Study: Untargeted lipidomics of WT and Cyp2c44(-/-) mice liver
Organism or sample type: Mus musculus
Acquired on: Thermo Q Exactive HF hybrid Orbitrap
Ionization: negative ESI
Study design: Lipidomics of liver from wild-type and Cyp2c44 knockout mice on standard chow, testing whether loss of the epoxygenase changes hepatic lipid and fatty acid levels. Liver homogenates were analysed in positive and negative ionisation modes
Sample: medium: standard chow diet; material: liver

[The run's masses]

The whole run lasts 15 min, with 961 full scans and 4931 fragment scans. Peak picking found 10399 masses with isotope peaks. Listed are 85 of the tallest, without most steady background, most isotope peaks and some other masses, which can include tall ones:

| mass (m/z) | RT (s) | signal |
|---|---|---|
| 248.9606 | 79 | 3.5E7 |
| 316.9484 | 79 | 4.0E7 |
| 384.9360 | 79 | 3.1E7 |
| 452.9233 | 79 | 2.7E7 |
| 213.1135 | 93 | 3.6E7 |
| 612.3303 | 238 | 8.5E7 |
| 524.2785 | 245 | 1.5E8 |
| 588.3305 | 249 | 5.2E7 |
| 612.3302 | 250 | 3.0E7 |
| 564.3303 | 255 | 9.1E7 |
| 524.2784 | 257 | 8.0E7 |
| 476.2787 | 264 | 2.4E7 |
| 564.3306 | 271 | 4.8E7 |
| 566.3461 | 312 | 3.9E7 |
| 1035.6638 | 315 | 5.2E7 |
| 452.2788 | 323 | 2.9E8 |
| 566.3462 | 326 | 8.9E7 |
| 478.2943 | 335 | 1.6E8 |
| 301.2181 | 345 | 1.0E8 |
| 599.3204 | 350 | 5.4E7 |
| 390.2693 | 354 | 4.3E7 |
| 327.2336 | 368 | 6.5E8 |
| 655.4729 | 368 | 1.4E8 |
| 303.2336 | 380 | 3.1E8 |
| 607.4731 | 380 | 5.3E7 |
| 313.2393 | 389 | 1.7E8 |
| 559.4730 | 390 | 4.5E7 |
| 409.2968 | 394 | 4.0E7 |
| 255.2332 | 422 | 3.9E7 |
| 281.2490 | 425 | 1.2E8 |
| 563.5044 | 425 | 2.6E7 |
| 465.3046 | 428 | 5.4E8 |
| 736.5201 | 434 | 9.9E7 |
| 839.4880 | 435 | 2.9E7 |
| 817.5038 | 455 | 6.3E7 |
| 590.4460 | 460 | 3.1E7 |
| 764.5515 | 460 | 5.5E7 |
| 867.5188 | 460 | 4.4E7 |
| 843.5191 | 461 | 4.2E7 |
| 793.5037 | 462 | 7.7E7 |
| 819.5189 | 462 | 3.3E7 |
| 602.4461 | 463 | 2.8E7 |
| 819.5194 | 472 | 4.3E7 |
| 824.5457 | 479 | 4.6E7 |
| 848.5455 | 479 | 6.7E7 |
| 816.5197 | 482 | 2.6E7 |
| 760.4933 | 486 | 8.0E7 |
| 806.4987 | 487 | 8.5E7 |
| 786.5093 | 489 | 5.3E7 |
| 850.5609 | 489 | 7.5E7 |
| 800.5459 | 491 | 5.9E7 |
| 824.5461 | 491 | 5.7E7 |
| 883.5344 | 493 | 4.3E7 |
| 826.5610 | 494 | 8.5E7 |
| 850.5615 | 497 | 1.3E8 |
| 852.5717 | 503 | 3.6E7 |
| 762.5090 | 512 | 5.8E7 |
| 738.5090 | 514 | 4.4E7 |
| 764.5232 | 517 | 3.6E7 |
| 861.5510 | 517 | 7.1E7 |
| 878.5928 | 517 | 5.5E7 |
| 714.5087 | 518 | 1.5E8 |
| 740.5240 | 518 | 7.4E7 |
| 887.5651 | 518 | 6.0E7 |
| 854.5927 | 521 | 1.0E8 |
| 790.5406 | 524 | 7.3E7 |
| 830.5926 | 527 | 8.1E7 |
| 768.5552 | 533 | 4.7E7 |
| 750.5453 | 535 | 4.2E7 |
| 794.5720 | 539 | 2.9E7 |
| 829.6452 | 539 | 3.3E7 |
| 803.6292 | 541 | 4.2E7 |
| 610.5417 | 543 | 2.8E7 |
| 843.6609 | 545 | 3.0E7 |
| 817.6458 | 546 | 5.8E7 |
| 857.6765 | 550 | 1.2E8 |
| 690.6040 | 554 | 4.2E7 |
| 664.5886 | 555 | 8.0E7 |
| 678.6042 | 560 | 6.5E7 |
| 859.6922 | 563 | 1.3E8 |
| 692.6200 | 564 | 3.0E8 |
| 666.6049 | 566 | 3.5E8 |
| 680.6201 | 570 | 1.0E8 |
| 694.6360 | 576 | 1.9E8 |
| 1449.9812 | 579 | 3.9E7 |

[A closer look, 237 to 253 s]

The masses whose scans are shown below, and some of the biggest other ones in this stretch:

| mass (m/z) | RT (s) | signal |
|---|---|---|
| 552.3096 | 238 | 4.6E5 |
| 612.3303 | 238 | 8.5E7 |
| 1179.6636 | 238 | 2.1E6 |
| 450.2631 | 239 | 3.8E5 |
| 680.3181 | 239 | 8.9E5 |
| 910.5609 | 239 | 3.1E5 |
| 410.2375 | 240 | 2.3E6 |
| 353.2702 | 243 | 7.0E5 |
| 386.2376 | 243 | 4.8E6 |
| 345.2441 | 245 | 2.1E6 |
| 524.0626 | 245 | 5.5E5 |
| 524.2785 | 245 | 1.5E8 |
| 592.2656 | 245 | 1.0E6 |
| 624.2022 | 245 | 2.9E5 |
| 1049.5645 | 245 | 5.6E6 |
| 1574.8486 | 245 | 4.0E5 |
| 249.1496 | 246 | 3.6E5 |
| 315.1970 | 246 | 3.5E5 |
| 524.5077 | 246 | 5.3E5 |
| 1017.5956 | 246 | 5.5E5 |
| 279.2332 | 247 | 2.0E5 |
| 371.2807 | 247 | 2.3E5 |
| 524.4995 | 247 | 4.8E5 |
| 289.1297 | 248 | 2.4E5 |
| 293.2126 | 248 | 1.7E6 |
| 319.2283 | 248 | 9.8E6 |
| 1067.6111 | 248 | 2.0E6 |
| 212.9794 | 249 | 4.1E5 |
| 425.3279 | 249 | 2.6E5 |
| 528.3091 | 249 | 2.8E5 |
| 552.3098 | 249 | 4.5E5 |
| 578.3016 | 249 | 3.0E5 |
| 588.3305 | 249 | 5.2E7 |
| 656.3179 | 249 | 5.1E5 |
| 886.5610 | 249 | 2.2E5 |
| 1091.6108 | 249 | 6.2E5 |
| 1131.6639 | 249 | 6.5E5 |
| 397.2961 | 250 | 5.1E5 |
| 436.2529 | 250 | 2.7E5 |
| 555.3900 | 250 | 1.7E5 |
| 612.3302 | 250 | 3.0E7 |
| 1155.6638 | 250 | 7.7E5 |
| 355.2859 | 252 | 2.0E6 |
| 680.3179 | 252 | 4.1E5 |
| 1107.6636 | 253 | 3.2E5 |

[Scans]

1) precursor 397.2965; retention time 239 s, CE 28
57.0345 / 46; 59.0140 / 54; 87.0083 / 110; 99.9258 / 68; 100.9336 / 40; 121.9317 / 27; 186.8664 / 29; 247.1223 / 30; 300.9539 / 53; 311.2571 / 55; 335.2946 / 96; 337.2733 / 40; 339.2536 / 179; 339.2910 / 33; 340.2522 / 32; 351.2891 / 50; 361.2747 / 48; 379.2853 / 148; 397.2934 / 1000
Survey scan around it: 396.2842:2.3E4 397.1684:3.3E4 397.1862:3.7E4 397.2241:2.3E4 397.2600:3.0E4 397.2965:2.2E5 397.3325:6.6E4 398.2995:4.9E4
Neutral losses: H2O to 379.2853, 2 H2O to 361.2747. Candidate ion formulas, none certain: C23H41O5- 0.96. Assuming C23H41O5-: fragments: 379.2853 C23H39O4-, 361.2747 C23H37O3-, 339.2910 C21H39O3-, 339.2536 C20H35O4-, 87.0083 C3H3O3-, 59.0140 C2H3O2-, 57.0345 C3H5O-. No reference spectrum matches.

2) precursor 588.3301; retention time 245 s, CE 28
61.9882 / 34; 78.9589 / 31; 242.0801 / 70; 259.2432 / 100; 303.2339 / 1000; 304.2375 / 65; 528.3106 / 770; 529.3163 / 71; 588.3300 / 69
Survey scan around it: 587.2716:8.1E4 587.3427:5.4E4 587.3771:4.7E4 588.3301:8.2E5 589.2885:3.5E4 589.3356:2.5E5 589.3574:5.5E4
lysophosphatidylcholine; LPC 20:4; C28H50NO7P; [M+HCOO]-. Double-bond position and branching are not determined.
Annotated peaks: 242.0801: C7H17NO6P-; 259.2432: C19H31-; 303.2339: C20H31O2-; 528.3106: C27H47NO7P- (C2H4O2 lost); 588.3300: precursor

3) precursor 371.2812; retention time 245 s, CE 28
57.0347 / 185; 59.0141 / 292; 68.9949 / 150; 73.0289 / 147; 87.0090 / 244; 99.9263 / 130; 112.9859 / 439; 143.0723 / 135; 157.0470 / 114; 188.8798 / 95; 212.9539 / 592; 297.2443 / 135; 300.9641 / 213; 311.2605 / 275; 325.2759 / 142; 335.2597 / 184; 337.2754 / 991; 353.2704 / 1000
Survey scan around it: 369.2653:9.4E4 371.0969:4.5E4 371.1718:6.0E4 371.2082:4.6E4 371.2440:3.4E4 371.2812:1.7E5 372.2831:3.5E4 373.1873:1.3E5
Neutral losses: H2O to 353.2704. Fragments with one fitting formula: 87.0090 C3H3O3-, 59.0141 C2H3O2-, 57.0347 C3H5O-. No formula scored well. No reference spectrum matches. The spectrum may be mixed.

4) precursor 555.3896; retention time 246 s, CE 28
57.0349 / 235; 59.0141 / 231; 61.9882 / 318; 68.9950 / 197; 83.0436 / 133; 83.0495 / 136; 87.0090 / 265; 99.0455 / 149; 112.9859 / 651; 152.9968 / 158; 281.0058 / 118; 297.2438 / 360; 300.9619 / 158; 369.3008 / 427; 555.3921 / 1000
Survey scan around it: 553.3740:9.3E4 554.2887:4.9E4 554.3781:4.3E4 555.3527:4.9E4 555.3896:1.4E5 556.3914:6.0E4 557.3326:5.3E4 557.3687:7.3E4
Fragments with one fitting formula: 99.0455 C5H7O2-, 87.0090 C3H3O3-, 59.0141 C2H3O2-, 57.0349 C3H5O-. No formula scored well. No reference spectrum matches.

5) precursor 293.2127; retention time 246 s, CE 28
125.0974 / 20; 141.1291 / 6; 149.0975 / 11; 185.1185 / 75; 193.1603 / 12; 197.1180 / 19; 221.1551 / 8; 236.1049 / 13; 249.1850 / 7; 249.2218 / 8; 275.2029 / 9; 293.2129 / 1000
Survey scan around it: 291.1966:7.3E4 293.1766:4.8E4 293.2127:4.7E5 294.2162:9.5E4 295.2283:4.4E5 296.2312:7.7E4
Ion formula C18H29O3-; adduct and structure open. Confidence 0.99. Likely class: Fatty Acyls.
Annotated peaks: 125.0974: C8H13O-; 141.1291: C9H17O-; 149.0975: C10H13O-; 185.1185: C10H17O3-; 193.1603: C13H21O-; 197.1180: C11H17O3- (C7H12 lost); 221.1551: C14H21O2- (C4H8O lost); 249.2218: C17H29O- (CO2 lost); 275.2029: C18H27O2- (H2O lost); 293.2129: precursor

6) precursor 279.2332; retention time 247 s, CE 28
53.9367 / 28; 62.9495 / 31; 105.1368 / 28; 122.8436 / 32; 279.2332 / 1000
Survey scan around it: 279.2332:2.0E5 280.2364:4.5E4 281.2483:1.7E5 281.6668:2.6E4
Ion formula probably C18H31O2-.

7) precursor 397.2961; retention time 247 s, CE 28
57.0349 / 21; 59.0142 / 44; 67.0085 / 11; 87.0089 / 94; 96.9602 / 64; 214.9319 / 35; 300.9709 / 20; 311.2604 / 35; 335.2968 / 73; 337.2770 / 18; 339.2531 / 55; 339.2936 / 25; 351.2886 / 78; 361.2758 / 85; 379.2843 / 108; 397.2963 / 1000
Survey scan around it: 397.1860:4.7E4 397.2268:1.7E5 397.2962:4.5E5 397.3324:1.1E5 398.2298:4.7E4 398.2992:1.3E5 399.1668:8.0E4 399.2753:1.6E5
Ion formula C23H41O5-; adduct and structure open.

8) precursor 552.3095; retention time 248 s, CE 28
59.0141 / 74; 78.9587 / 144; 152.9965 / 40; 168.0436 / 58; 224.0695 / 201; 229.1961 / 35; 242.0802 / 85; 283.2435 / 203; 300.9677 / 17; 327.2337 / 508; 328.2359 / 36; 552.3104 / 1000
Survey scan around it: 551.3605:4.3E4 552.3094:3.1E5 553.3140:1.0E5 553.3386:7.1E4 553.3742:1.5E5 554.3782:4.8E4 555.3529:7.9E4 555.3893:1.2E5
Ion formula C29H47NO7P-; adduct and structure open. Confidence 0.97.
Annotated peaks: 59.0141: C2H3O2-; 78.9587: O3P-; 152.9965: C3H6O5P-; 168.0436: C4H11NO4P-; 224.0695: C7H15NO5P-; 229.1961: C17H25-; 242.0802: C7H17NO6P-; 283.2435: C21H31-; 327.2337: C22H31O2-; 552.3104: precursor

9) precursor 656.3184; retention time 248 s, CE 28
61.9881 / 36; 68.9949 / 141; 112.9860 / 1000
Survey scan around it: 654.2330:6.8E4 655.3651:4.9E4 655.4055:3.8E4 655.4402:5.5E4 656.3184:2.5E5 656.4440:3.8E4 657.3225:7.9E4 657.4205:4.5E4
Comes out with scan 2, and together they fit one molecule, C28H50NO7P, as [M+HCOO]- there and [M+HCOO+HCOONa]- here. That would make the ion C30H52NNaO11P-.
Annotated peaks: 68.9949: CH2NaO2-; 112.9860: C2H2NaO4-

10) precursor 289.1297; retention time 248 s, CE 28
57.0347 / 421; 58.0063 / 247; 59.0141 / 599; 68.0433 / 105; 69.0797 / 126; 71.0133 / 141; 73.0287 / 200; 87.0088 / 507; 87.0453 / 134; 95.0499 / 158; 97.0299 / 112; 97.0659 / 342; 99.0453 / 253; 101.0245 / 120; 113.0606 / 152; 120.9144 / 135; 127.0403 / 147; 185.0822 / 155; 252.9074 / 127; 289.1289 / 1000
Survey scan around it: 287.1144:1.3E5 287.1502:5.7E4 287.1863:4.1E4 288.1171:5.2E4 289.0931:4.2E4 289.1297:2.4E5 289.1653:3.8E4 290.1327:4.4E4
Ion formula probably C13H21O7-. Confidence 0.73.
Annotated peaks: 57.0347: C3H5O-; 59.0141: C2H3O2-; 71.0133: C3H3O2-; 73.0287: C3H5O2-; 87.0088: C3H3O3-; 87.0453: C4H7O2-; 95.0499: C6H7O-; 97.0299: C5H5O2-; 97.0659: C6H9O-; 99.0453: C5H7O2-; 101.0245: C4H5O3-; 113.0606: C6H9O2-; 127.0403: C6H7O3-; 185.0822: C9H13O4-; 289.1289: precursor

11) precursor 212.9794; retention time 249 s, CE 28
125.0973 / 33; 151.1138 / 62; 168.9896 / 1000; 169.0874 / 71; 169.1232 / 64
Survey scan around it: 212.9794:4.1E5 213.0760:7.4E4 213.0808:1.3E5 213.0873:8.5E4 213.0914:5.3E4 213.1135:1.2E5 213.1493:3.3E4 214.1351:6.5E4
[M-H]- of C4HF7O2; probably PFBA, O=C(O)C(F)(F)C(F)(F)C(F)(F)F or a near isomer. Confidence 0.85. Likely class: Alkyl halides. The spectrum may be mixed.
Ranked candidates for C4HF7O2 [M-H]-: 0.49 PFBA, O=C(O)C(F)(F)C(F)(F)C(F)(F)F; 0.51 something else
Annotated peaks: 168.9896: C3F7- (CO2 lost)

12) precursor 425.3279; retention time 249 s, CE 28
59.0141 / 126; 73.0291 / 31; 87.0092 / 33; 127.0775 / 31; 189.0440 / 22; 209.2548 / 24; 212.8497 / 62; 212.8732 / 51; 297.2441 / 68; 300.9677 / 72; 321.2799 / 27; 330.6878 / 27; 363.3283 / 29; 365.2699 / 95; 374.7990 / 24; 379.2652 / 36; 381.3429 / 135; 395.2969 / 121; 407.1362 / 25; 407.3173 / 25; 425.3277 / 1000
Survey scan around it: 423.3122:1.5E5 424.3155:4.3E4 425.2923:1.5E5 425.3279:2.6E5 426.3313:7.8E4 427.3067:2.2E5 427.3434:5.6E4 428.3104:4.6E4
Ion formula probably C25H45O5-. A better scan would help confirm this.

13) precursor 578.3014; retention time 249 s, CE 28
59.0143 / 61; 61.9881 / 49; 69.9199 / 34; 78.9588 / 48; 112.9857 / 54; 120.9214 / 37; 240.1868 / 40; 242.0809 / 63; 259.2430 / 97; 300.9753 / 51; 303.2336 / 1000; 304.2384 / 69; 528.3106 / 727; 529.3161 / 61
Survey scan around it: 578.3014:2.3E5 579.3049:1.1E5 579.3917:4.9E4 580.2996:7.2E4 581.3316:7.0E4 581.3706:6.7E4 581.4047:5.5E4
Appears at about the same time as scan 2, and the two masses fit one molecule, C28H50NO7P, as [M+HCOO]- there and [M+Cl]- here. That would make the ion C28H50ClNO7P-.
Annotated peaks: 59.0143: C2H3O2-; 259.2430: C19H31-; 303.2336: C20H31O2-

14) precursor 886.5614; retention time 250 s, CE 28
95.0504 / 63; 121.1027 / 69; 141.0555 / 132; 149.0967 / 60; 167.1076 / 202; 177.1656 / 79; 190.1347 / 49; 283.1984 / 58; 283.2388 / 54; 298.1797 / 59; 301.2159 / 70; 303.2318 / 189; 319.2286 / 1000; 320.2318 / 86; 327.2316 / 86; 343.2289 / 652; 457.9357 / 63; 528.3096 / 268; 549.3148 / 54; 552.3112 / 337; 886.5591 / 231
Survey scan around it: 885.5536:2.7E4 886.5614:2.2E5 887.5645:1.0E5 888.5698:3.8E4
C50H81NO10P-; most likely C50H82NO10P as [M-H]-. No structure assigned. Confidence 0.75.
Annotated peaks: 95.0504: C6H7O-; 121.1027: C9H13-; 141.0555: C7H9O3-; 149.0967: C10H13O-; 167.1076: C10H15O2-; 177.1656: C13H21-; 298.1797: C12H29NO5P-; 319.2286: C20H31O3-; 327.2316: C15H36O5P-; 343.2289: C22H31O3-; 528.3096: C27H47NO7P-; 549.3148: C34H46O4P-; 552.3112: C29H47NO7P-; 886.5591: precursor

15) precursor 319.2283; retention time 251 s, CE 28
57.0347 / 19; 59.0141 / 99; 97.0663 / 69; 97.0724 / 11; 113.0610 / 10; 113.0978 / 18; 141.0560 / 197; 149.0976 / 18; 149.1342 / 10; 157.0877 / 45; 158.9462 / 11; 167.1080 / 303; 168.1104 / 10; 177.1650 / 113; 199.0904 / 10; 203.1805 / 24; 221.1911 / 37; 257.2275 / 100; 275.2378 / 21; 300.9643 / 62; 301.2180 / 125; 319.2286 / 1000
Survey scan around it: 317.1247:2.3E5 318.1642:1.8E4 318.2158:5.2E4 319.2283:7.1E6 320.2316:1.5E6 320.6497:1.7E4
Ion formula C20H31O3-; adduct and structure open. Confidence 1.00.
Annotated peaks: 57.0347: C3H5O-; 59.0141: C2H3O2-; 97.0663: C6H9O-; 113.0978: C7H13O-; 141.0560: C7H9O3-; 149.0976: C10H13O-; 157.0877: C8H13O3-; 167.1080: C10H15O2-; 177.1650: C13H21-; 203.1805: C15H23-; 221.1911: C15H25O- (C5H6O2 lost); 257.2275: C19H29- (CH2O3 lost); 275.2378: C19H31O- (CO2 lost); 301.2180: C20H29O2- (H2O lost); 319.2286: precursor

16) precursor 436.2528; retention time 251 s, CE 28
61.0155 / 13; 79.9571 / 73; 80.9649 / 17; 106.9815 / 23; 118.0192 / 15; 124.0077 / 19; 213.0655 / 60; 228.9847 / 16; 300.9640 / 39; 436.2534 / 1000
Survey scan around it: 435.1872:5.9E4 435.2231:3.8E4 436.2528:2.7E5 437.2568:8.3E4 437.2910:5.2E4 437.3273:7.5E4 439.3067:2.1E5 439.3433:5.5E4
Ion formula probably C24H38NO4S-. A better scan would help confirm this.

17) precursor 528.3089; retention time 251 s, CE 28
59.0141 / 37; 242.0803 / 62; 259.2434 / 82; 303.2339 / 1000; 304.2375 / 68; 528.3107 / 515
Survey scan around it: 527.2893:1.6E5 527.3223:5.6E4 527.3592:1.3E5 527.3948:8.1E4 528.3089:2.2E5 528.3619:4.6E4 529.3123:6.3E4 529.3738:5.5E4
Appears at about the same time as scan 2, whose fragments include this mass, so it may be a piece broken off in the ion source. From this scan alone: C27H47NO7P-; most likely C27H48NO7P as [M-H]-. No structure assigned. Confidence 0.99. Likely class: Glycerophospholipids.
Annotated peaks: 242.0803: C7H17NO6P-; 259.2434: C19H31-; 303.2339: C20H31O2-; 528.3107: precursor

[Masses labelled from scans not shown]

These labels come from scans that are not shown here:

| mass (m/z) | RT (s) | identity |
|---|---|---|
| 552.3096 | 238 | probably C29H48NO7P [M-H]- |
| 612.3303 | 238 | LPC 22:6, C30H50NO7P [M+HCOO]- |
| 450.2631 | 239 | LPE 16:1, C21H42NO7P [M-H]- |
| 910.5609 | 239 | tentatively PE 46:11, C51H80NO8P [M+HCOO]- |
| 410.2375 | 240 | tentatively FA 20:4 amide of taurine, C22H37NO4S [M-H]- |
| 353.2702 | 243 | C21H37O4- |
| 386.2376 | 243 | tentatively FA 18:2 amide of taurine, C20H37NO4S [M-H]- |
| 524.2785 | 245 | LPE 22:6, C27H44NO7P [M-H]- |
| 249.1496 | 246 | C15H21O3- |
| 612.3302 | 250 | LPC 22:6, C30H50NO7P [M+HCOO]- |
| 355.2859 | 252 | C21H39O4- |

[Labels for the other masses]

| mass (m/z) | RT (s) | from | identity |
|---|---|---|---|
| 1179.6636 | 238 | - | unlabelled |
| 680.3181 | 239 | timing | probably [M+HCOO+HCOONa]- of the molecule that gives 612.3303 (LPC 22:6) |
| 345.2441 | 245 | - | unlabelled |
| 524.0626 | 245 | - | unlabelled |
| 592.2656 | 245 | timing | probably [M-H+HCOONa]- of the molecule that gives 524.2785 (LPE 22:6) |
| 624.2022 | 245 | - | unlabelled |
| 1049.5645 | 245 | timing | probably [2M-H]- of the molecule that gives 524.2785 (LPE 22:6) |
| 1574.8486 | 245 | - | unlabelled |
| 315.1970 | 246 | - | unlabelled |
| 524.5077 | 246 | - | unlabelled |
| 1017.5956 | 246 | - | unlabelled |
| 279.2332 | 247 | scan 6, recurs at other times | tentatively C18H31O2- (perhaps background, or a peak's tail) |
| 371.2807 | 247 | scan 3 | unlabelled |
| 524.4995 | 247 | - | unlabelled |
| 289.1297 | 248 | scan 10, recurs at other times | tentatively C13H21O7- (perhaps background, or a peak's tail) |
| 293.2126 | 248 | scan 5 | C18H29O3- |
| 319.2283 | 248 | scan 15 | C20H31O3- |
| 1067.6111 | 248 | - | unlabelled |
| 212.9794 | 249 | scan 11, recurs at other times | likely PFBA or an isomer, C4HF7O2 [M-H]- (the spectrum may be mixed), usually a lab contaminant (perhaps background, or a peak's tail) |
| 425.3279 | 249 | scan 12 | tentatively C25H45O5- |
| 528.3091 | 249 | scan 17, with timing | C27H47NO7P-, probably an in-source fragment of the molecule that gives 588.3305 (LPC 20:4) |
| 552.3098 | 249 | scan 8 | C29H47NO7P- |
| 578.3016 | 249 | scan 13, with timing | probably [M+Cl]- of the molecule that gives 588.3305 (LPC 20:4) |
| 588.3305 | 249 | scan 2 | LPC 20:4, C28H50NO7P [M+HCOO]- |
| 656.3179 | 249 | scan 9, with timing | probably [M+HCOO+HCOONa]- of the molecule that gives 588.3305 (LPC 20:4) |
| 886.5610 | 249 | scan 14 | probably C50H82NO10P [M-H]- |
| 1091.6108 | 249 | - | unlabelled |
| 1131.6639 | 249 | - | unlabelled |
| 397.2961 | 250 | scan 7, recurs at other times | probably C23H41O5- (perhaps background, or a peak's tail) |
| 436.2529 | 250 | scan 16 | tentatively C24H38NO4S- |
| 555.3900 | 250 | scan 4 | unlabelled |
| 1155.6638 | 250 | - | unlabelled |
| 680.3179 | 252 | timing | probably [M+HCOO+HCOONa]- of the molecule that gives 612.3302 (LPC 22:6) |
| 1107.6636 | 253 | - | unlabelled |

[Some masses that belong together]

- At 238 s, 2 masses probably come from one molecule, LPC 22:6 (C30H50NO7P): 612.3303 [M+HCOO]- and 680.3181 [M+HCOO+HCOONa]-.
- At 245 s, 3 masses probably come from one molecule, LPE 22:6 (C27H44NO7P): 524.2785 [M-H]-, 592.2656 [M-H+HCOONa]- and 1049.5645 [2M-H]-.
- At 249 s, 4 masses probably come from one molecule, LPC 20:4 (C28H50NO7P): 588.3305 [M+HCOO]-, 578.3016 [M+Cl]-, 656.3179 [M+HCOO+HCOONa]- and 528.3091 fragment.
- At 250 s, 2 masses probably come from one molecule, LPC 22:6 (C30H50NO7P): 612.3302 [M+HCOO]- and 680.3179 [M+HCOO+HCOONa]-.